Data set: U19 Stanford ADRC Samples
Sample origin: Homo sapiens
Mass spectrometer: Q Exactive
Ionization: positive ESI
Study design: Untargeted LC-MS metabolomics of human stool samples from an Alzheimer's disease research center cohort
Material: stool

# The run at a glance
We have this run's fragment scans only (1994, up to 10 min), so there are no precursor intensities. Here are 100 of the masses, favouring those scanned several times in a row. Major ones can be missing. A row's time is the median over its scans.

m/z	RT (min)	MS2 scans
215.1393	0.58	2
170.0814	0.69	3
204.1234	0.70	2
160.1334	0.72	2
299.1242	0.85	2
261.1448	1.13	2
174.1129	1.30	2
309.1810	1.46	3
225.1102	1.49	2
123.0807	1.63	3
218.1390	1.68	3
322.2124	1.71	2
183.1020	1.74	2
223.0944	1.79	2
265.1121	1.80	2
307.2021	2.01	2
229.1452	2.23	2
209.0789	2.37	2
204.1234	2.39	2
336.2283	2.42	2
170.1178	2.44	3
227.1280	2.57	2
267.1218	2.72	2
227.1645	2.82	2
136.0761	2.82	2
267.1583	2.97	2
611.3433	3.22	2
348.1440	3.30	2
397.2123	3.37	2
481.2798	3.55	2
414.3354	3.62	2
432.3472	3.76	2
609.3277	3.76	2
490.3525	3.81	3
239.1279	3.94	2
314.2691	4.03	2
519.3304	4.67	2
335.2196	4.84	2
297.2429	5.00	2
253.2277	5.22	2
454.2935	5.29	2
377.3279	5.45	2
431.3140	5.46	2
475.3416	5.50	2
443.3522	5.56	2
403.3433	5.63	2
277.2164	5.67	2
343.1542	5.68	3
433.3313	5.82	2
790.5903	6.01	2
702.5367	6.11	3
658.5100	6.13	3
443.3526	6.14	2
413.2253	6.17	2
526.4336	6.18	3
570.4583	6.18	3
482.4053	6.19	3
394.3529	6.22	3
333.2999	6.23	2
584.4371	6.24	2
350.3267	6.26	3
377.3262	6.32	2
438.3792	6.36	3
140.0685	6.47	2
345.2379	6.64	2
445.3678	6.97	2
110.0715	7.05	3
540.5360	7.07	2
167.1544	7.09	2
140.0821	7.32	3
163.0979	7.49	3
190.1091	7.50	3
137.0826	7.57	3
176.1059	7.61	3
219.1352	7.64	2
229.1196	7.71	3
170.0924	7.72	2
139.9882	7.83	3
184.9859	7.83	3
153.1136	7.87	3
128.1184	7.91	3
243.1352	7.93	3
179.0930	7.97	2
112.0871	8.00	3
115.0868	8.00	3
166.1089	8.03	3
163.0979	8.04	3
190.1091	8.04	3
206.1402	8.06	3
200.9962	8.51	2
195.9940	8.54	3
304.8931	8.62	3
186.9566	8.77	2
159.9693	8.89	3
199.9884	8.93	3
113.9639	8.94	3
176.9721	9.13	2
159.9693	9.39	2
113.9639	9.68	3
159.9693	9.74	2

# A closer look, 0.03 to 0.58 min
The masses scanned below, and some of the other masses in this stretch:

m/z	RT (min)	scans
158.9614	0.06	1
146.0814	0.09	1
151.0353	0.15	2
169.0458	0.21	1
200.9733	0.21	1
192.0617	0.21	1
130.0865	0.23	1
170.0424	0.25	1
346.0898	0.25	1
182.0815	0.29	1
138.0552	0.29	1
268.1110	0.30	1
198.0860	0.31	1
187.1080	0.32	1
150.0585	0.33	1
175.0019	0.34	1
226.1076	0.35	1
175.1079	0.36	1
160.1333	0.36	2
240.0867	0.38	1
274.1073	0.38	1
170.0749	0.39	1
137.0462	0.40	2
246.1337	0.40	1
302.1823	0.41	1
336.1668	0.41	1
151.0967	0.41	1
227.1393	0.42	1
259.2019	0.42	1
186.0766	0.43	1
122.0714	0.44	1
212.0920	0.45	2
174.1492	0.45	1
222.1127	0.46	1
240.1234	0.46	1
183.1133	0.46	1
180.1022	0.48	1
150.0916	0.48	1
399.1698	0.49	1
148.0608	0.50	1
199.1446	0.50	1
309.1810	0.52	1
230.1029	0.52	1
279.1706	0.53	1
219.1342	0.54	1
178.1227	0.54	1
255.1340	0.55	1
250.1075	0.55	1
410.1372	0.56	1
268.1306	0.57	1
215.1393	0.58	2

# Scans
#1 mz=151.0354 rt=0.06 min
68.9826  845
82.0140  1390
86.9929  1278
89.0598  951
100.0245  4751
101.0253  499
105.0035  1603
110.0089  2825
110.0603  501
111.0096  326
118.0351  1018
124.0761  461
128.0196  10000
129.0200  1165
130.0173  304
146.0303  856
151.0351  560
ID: Probably not a sample metabolite as such: magnesium adduct ion, MgC5H7N2O2+.

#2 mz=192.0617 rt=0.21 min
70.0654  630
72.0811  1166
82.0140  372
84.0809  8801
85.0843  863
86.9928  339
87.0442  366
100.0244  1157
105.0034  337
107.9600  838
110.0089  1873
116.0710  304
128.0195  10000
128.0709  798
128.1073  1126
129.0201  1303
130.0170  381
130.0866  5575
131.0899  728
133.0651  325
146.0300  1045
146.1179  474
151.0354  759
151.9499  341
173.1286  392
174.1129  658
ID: Small ions: 128.0709 C6H10NO2+, 84.0809 C5H10N+, 72.0811 C4H10N+, 70.0654 C4H8N+. Formula: undetermined. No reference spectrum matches.

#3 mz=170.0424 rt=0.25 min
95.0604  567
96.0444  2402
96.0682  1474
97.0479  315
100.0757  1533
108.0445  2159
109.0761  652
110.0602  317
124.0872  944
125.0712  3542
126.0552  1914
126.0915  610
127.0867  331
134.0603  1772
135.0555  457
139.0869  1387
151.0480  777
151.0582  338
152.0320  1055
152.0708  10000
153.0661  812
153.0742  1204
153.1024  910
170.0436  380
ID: Ion formula C5H9NNaO4+; adduct and structure open.

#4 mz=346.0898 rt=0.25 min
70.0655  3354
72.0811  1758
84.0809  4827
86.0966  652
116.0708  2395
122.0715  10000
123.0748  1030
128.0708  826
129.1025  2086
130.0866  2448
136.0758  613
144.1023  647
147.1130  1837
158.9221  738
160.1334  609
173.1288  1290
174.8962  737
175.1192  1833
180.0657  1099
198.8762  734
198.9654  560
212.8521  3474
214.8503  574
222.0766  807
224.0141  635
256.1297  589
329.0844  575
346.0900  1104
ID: Small ions: 160.1334 C8H18NO2+, 147.1130 C6H15N2O2+, 144.1023 C7H14NO2+, 136.0758 C8H10NO+, 130.0866 C6H12NO2+, 129.1025 C6H13N2O+, 128.0708 C6H10NO2+, 122.0715 C6H8N3+, 116.0708 C5H10NO2+, 86.0966 C5H12N+, 84.0809 C5H10N+, 72.0811 C4H10N+, 70.0655 C4H8N+. Formula: undetermined. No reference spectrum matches.

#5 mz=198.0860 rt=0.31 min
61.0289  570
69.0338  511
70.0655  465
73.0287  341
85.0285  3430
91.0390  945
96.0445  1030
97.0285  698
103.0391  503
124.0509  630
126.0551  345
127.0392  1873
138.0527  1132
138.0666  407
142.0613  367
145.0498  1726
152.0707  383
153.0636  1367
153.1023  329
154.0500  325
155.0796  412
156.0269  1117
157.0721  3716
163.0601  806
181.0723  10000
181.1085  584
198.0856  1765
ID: Mass differences fit CH3NO to 153.0636. Small ions: 127.0392 C6H7O3+, 124.0509 C5H6N3O+, 103.0391 C4H7O3+, 97.0285 C5H5O2+, 96.0445 C5H6NO+, 91.0390 C3H7O3+, 85.0285 C4H5O2+, 69.0338 C4H5O+, 61.0289 C2H5O2+. Formula: undetermined. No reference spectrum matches.

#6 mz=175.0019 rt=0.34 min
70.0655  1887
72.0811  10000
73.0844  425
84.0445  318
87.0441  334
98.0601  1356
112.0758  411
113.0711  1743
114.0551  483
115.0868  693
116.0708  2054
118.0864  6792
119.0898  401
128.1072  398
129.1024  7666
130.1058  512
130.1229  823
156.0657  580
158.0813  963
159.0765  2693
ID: Ion formula C5H4KN4O+; adduct and structure open. This ion alone may not settle the call. Some main peaks are unassigned, so the spectrum may be mixed.

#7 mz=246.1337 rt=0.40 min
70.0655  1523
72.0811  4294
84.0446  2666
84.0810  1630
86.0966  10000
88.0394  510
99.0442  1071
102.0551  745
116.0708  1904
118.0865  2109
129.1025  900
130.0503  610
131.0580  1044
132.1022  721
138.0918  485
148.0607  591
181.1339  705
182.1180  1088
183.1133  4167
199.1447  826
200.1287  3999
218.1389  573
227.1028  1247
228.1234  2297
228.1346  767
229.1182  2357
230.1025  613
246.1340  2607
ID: Ion formula C11H20NO5+; adduct and structure open. Class: Carboxylic acids and derivatives.
Assigned peaks: 70.0655 = C4H8N+ | 72.0811 = C4H10N+ | 84.0446 = C4H6NO+ | 84.0810 = C5H10N+ | 86.0966 = C5H12N+ | 88.0394 = C3H6NO2+ | 99.0442 = C5H7O2+ | 102.0551 = C4H8NO2+ | 116.0708 = C5H10NO2+ | 118.0865 = C5H12NO2+ | 130.0503 = C5H8NO3+ | 132.1022 = C6H14NO2+ | 138.0918 = C8H12NO+ | 148.0607 = C5H10NO4+ | 182.1180 = C10H16NO2+ | 200.1287 = C10H18NO3+ | 218.1389 = C10H20NO4+ | 228.1234 = C11H18NO4+ | 230.1025 = C10H16NO5+ | 246.1340 = precursor

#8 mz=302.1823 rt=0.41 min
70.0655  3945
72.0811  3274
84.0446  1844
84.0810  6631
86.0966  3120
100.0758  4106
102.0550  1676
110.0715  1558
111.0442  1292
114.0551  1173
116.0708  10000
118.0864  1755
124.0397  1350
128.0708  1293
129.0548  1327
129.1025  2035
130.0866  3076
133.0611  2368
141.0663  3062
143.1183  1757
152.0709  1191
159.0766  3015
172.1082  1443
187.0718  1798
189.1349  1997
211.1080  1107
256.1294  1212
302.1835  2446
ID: Tentative composition C12H24N5O4+.
Assigned peaks: 70.0655 = C4H8N+ | 72.0811 = C4H10N+ | 84.0446 = C4H6NO+ | 84.0810 = C5H10N+ | 86.0966 = C5H12N+ | 100.0758 = C5H10NO+ | 102.0550 = C4H8NO2+ | 110.0715 = C5H8N3+ | 111.0442 = C6H7O2+ | 114.0551 = C5H8NO2+ | 116.0708 = C5H10NO2+ | 118.0864 = C5H12NO2+ | 124.0397 = C6H6NO2+ | 128.0708 = C6H10NO2+ | 129.0548 = C6H9O3+ | 129.1025 = C6H13N2O+ | 130.0866 = C6H12NO2+ | 133.0611 = C4H9N2O3+ | 141.0663 = C6H9N2O2+ | 143.1183 = C7H15N2O+ | 152.0709 = C8H10NO2+ | 159.0766 = C6H11N2O3+ | 172.1082 = C7H14N3O2+ | 187.0718 = C7H11N2O4+ | 189.1349 = C7H17N4O2+ | 211.1080 = C10H15N2O3+ | 256.1294 = C11H18N3O4+ | 302.1835 = precursor

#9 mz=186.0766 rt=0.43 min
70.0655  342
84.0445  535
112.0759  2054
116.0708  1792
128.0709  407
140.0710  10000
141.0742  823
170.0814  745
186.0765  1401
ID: Ion formula C8H12NO4+; adduct and structure open.
Candidates for C8H11NO4 [M+H]+, with the chance of each: 1-(2-oxopropanoyl)pyrrolidine-2-carboxylic acid, CC(=O)C(=O)N1CCCC1C(=O)O (0.23) | other (0.77)
Assigned peaks: 84.0445 = C4H6NO+ | 112.0759 = C6H10NO+ | 116.0708 = C5H10NO2+ | 128.0709 = C6H10NO2+ | 140.0710 = C7H10NO2+ | 186.0765 = precursor

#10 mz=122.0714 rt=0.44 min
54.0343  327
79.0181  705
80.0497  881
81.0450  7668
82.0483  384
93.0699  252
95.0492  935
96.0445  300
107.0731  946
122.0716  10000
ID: Ion formula C6H8N3+; adduct and structure open. A better scan would help confirm this.
Assigned peaks: 54.0343 = C3H4N+ | 80.0497 = C5H6N+ | 81.0450 = C4H5N2+ | 122.0716 = precursor

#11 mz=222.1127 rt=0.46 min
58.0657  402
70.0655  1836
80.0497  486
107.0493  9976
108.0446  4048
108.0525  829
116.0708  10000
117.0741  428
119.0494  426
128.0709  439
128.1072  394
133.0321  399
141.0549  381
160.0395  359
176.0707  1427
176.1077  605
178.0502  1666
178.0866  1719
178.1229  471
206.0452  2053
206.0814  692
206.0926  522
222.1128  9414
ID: Ion formula C12H16NO3+; adduct and structure open.
Assigned peaks: 58.0657 = C3H8N+ | 70.0655 = C4H8N+ | 80.0497 = C5H6N+ | 107.0493 = C7H7O+ | 108.0446 = C6H6NO+ | 116.0708 = C5H10NO2+ | 119.0494 = C8H7O+ | 128.0709 = C6H10NO2+ | 176.0707 = C10H10NO2+ | 176.1077 = C11H14NO+ | 178.0502 = C9H8NO3+ | 178.0866 = C10H12NO2+ | 178.1229 = C11H16NO+ | 206.0814 = C11H12NO3+ | 222.1128 = precursor

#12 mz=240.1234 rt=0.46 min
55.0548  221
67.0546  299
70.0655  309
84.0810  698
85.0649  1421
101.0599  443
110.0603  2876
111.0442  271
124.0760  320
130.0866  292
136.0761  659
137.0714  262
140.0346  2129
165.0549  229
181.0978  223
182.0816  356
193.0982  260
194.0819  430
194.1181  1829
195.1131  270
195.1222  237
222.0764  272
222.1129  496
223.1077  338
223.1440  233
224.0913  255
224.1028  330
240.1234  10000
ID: Ion C12H18NO4+, likely [M+H]+ of C12H17NO4; structure open.
Candidates for C12H17NO4 [M+H]+, with the chance of each: CC(CO)NC(Cc1ccc(O)cc1)C(=O)O (0.20) | other (0.80)
Assigned peaks: 55.0548 = C4H7+ | 67.0546 = C5H7+ | 70.0655 = C4H8N+ | 84.0810 = C5H10N+ | 85.0649 = C5H9O+ | 101.0599 = C5H9O2+ | 110.0603 = C6H8NO+ | 111.0442 = C6H7O2+ | 124.0760 = C7H10NO+ | 130.0866 = C6H12NO2+ | 136.0761 = C8H10NO+ | 140.0346 = C6H6NO3+ | 165.0549 = C9H9O3+ | 182.0816 = C9H12NO3+ | 194.0819 = C10H12NO3+ | 194.1181 = C11H16NO2+ | 222.1129 = C12H16NO3+ | 224.0913 = C11H14NO4+ | 240.1234 = precursor

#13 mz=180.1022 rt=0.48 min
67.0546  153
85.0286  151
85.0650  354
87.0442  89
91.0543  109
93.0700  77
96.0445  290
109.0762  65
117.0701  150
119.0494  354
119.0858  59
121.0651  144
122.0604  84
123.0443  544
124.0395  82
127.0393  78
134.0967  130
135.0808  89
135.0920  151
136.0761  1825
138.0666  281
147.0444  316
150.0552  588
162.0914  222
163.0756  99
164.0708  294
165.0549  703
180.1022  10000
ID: Ion formula C10H14NO2+; adduct and structure open.
Assigned peaks: 67.0546 = C5H7+ | 85.0286 = C4H5O2+ | 85.0650 = C5H9O+ | 87.0442 = C4H7O2+ | 91.0543 = C7H7+ | 93.0700 = C7H9+ | 96.0445 = C5H6NO+ | 117.0701 = C9H9+ | 119.0494 = C8H7O+ | 121.0651 = C8H9O+ | 122.0604 = C7H8NO+ | 123.0443 = C7H7O2+ | 124.0395 = C6H6NO2+ | 134.0967 = C9H12N+ | 135.0808 = C9H11O+ | 136.0761 = C8H10NO+ | 150.0552 = C8H8NO2+ | 162.0914 = C10H12NO+ | 163.0756 = C10H11O2+ | 164.0708 = C9H10NO2+ | 180.1022 = precursor

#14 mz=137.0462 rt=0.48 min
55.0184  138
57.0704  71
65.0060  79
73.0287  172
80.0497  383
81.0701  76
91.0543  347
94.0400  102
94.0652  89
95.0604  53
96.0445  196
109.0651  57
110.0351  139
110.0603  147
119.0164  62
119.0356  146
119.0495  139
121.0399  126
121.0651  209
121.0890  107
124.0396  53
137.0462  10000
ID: Ion C5H5N4O+, likely [M+H]+ of C5H4N4O; structure open.

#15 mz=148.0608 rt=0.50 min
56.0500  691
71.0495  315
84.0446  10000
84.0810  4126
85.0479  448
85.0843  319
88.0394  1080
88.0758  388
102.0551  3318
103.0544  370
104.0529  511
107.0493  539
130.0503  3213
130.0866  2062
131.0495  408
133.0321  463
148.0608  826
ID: Formula C5H9NO4, ion [M+H]+. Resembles glutamic acid (NC(CCC(=O)O)C(=O)O) but not peak for peak; possibly an isomer.
Assigned peaks: 56.0500 = C3H6N+ | 84.0446 = C4H6NO+ | 102.0551 = C4H8NO2+ | 130.0503 = C5H8NO3+ | 148.0608 = precursor

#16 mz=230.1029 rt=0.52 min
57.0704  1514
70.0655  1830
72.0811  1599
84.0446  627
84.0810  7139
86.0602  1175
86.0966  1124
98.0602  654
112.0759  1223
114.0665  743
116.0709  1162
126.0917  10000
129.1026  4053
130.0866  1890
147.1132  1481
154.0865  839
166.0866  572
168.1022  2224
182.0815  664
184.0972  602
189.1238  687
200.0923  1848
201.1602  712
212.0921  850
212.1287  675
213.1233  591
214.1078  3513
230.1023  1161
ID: Tentative composition C10H16NO5+. Class: Carboxylic acids and derivatives.
Assigned peaks: 57.0704 = C4H9+ | 70.0655 = C4H8N+ | 72.0811 = C4H10N+ | 84.0446 = C4H6NO+ | 84.0810 = C5H10N+ | 86.0602 = C4H8NO+ | 86.0966 = C5H12N+ | 98.0602 = C5H8NO+ | 112.0759 = C6H10NO+ | 116.0709 = C5H10NO2+ | 126.0917 = C7H12NO+ | 130.0866 = C6H12NO2+ | 154.0865 = C8H12NO2+ | 166.0866 = C9H12NO2+ | 168.1022 = C9H14NO2+ | 182.0815 = C9H12NO3+ | 184.0972 = C9H14NO3+ | 200.0923 = C9H14NO4+ | 212.0921 = C10H14NO4+ | 230.1023 = precursor

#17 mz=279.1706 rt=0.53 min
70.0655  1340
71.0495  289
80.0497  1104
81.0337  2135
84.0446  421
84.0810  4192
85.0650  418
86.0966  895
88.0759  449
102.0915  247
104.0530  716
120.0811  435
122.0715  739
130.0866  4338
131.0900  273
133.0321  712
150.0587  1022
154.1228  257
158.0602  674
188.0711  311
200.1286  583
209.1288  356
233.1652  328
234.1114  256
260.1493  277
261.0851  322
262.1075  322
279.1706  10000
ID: Ion C15H23N2O3+, likely [M]+ of C15H23N2O3; structure open.
Candidates for C15H23N2O3 [M]+, with the chance of each: CCCC(=O)NC(CCCC[n+]1ccccc1)C(=O)O (in silico) (0.21) | other (0.79)
Assigned peaks: 70.0655 = C4H8N+ | 71.0495 = C4H7O+ | 80.0497 = C5H6N+ | 81.0337 = C5H5O+ | 84.0446 = C4H6NO+ | 84.0810 = C5H10N+ | 85.0650 = C5H9O+ | 86.0966 = C5H12N+ | 88.0759 = C4H10NO+ | 102.0915 = C5H12NO+ | 120.0811 = C8H10N+ | 130.0866 = C6H12NO2+ | 154.1228 = C9H16NO+ | 200.1286 = C10H18NO3+ | 209.1288 = C11H17N2O2+ | 233.1652 = C14H21N2O+ | 279.1706 = precursor

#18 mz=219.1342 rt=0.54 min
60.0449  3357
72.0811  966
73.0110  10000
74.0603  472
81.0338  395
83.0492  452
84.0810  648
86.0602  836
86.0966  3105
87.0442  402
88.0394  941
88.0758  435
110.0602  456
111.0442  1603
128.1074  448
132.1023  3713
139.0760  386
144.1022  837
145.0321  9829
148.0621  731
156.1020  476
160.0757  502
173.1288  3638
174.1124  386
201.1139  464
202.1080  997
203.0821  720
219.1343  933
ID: Ion formula C9H19N2O4+; adduct and structure open. Some main peaks are unassigned, so the spectrum may be mixed.

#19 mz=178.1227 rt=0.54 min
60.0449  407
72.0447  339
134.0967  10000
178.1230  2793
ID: Ion C11H16NO+, likely [M+H]+ of C11H15NO; structure open.
Assigned peaks: 60.0449 = C2H6NO+ | 134.0967 = C9H12N+ | 178.1230 = precursor

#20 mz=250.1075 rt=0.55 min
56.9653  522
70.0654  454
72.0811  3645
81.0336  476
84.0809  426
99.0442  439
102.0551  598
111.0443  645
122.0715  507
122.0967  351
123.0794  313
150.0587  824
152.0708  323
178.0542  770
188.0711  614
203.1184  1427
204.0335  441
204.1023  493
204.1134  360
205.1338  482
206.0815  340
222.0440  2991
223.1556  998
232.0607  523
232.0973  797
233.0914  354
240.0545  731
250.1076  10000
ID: Tentative composition C13H16NO4+.

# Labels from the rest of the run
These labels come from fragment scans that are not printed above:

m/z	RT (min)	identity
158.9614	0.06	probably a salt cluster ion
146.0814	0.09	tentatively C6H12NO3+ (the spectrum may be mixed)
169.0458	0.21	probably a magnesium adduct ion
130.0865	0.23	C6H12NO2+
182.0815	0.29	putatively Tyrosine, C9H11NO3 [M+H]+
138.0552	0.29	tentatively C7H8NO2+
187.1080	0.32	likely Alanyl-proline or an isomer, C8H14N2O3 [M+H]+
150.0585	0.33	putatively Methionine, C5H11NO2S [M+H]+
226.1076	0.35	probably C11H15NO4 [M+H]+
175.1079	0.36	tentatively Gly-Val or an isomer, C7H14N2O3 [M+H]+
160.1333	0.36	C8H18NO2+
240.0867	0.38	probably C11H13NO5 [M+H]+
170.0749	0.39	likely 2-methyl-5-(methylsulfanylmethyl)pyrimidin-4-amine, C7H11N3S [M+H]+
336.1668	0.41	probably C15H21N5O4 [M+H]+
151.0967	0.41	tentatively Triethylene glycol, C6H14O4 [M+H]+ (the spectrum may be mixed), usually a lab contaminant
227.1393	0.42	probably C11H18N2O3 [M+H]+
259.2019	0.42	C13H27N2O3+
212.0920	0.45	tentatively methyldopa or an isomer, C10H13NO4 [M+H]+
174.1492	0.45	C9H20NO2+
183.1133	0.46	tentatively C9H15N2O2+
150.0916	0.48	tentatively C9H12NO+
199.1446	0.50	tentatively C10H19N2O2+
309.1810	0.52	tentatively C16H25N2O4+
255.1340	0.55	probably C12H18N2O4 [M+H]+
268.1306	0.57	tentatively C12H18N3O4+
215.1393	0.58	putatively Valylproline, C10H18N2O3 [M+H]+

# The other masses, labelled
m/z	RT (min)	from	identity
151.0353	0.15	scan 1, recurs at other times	probably a magnesium adduct ion (perhaps background, or a peak's tail)
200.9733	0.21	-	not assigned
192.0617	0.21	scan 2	not assigned
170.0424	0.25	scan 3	probably C5H9NNaO4+
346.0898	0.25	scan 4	not assigned
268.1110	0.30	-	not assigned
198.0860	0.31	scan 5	not assigned
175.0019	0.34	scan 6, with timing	probably [M+K]+ of the molecule that gives 137.0462 (C5H4N4O)
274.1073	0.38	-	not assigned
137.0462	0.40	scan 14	probably C5H4N4O [M+H]+
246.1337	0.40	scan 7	C11H20NO5+
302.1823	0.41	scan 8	tentatively C12H24N5O4+
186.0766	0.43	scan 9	C8H12NO4+
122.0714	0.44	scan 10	probably C6H8N3+
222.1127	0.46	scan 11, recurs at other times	C12H16NO3+ (perhaps background, or a peak's tail)
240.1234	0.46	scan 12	probably C12H17NO4 [M+H]+
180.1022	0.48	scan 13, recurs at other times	C10H14NO2+ (perhaps background, or a peak's tail)
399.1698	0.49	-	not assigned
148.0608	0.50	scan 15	tentatively glutamic acid or an isomer, C5H9NO4 [M+H]+
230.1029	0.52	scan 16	tentatively C10H16NO5+
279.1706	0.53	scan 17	probably C15H23N2O3 [M]+
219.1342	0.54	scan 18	probably C9H19N2O4+ (the spectrum may be mixed)
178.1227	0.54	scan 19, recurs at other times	probably C11H15NO [M+H]+ (perhaps background, or a peak's tail)
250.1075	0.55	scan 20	tentatively C13H16NO4+
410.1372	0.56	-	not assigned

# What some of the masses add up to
- At 0.40 min, 2 masses probably come from one molecule, C5H4N4O: 137.0462 [M+H]+ and 175.0019 [M+K]+.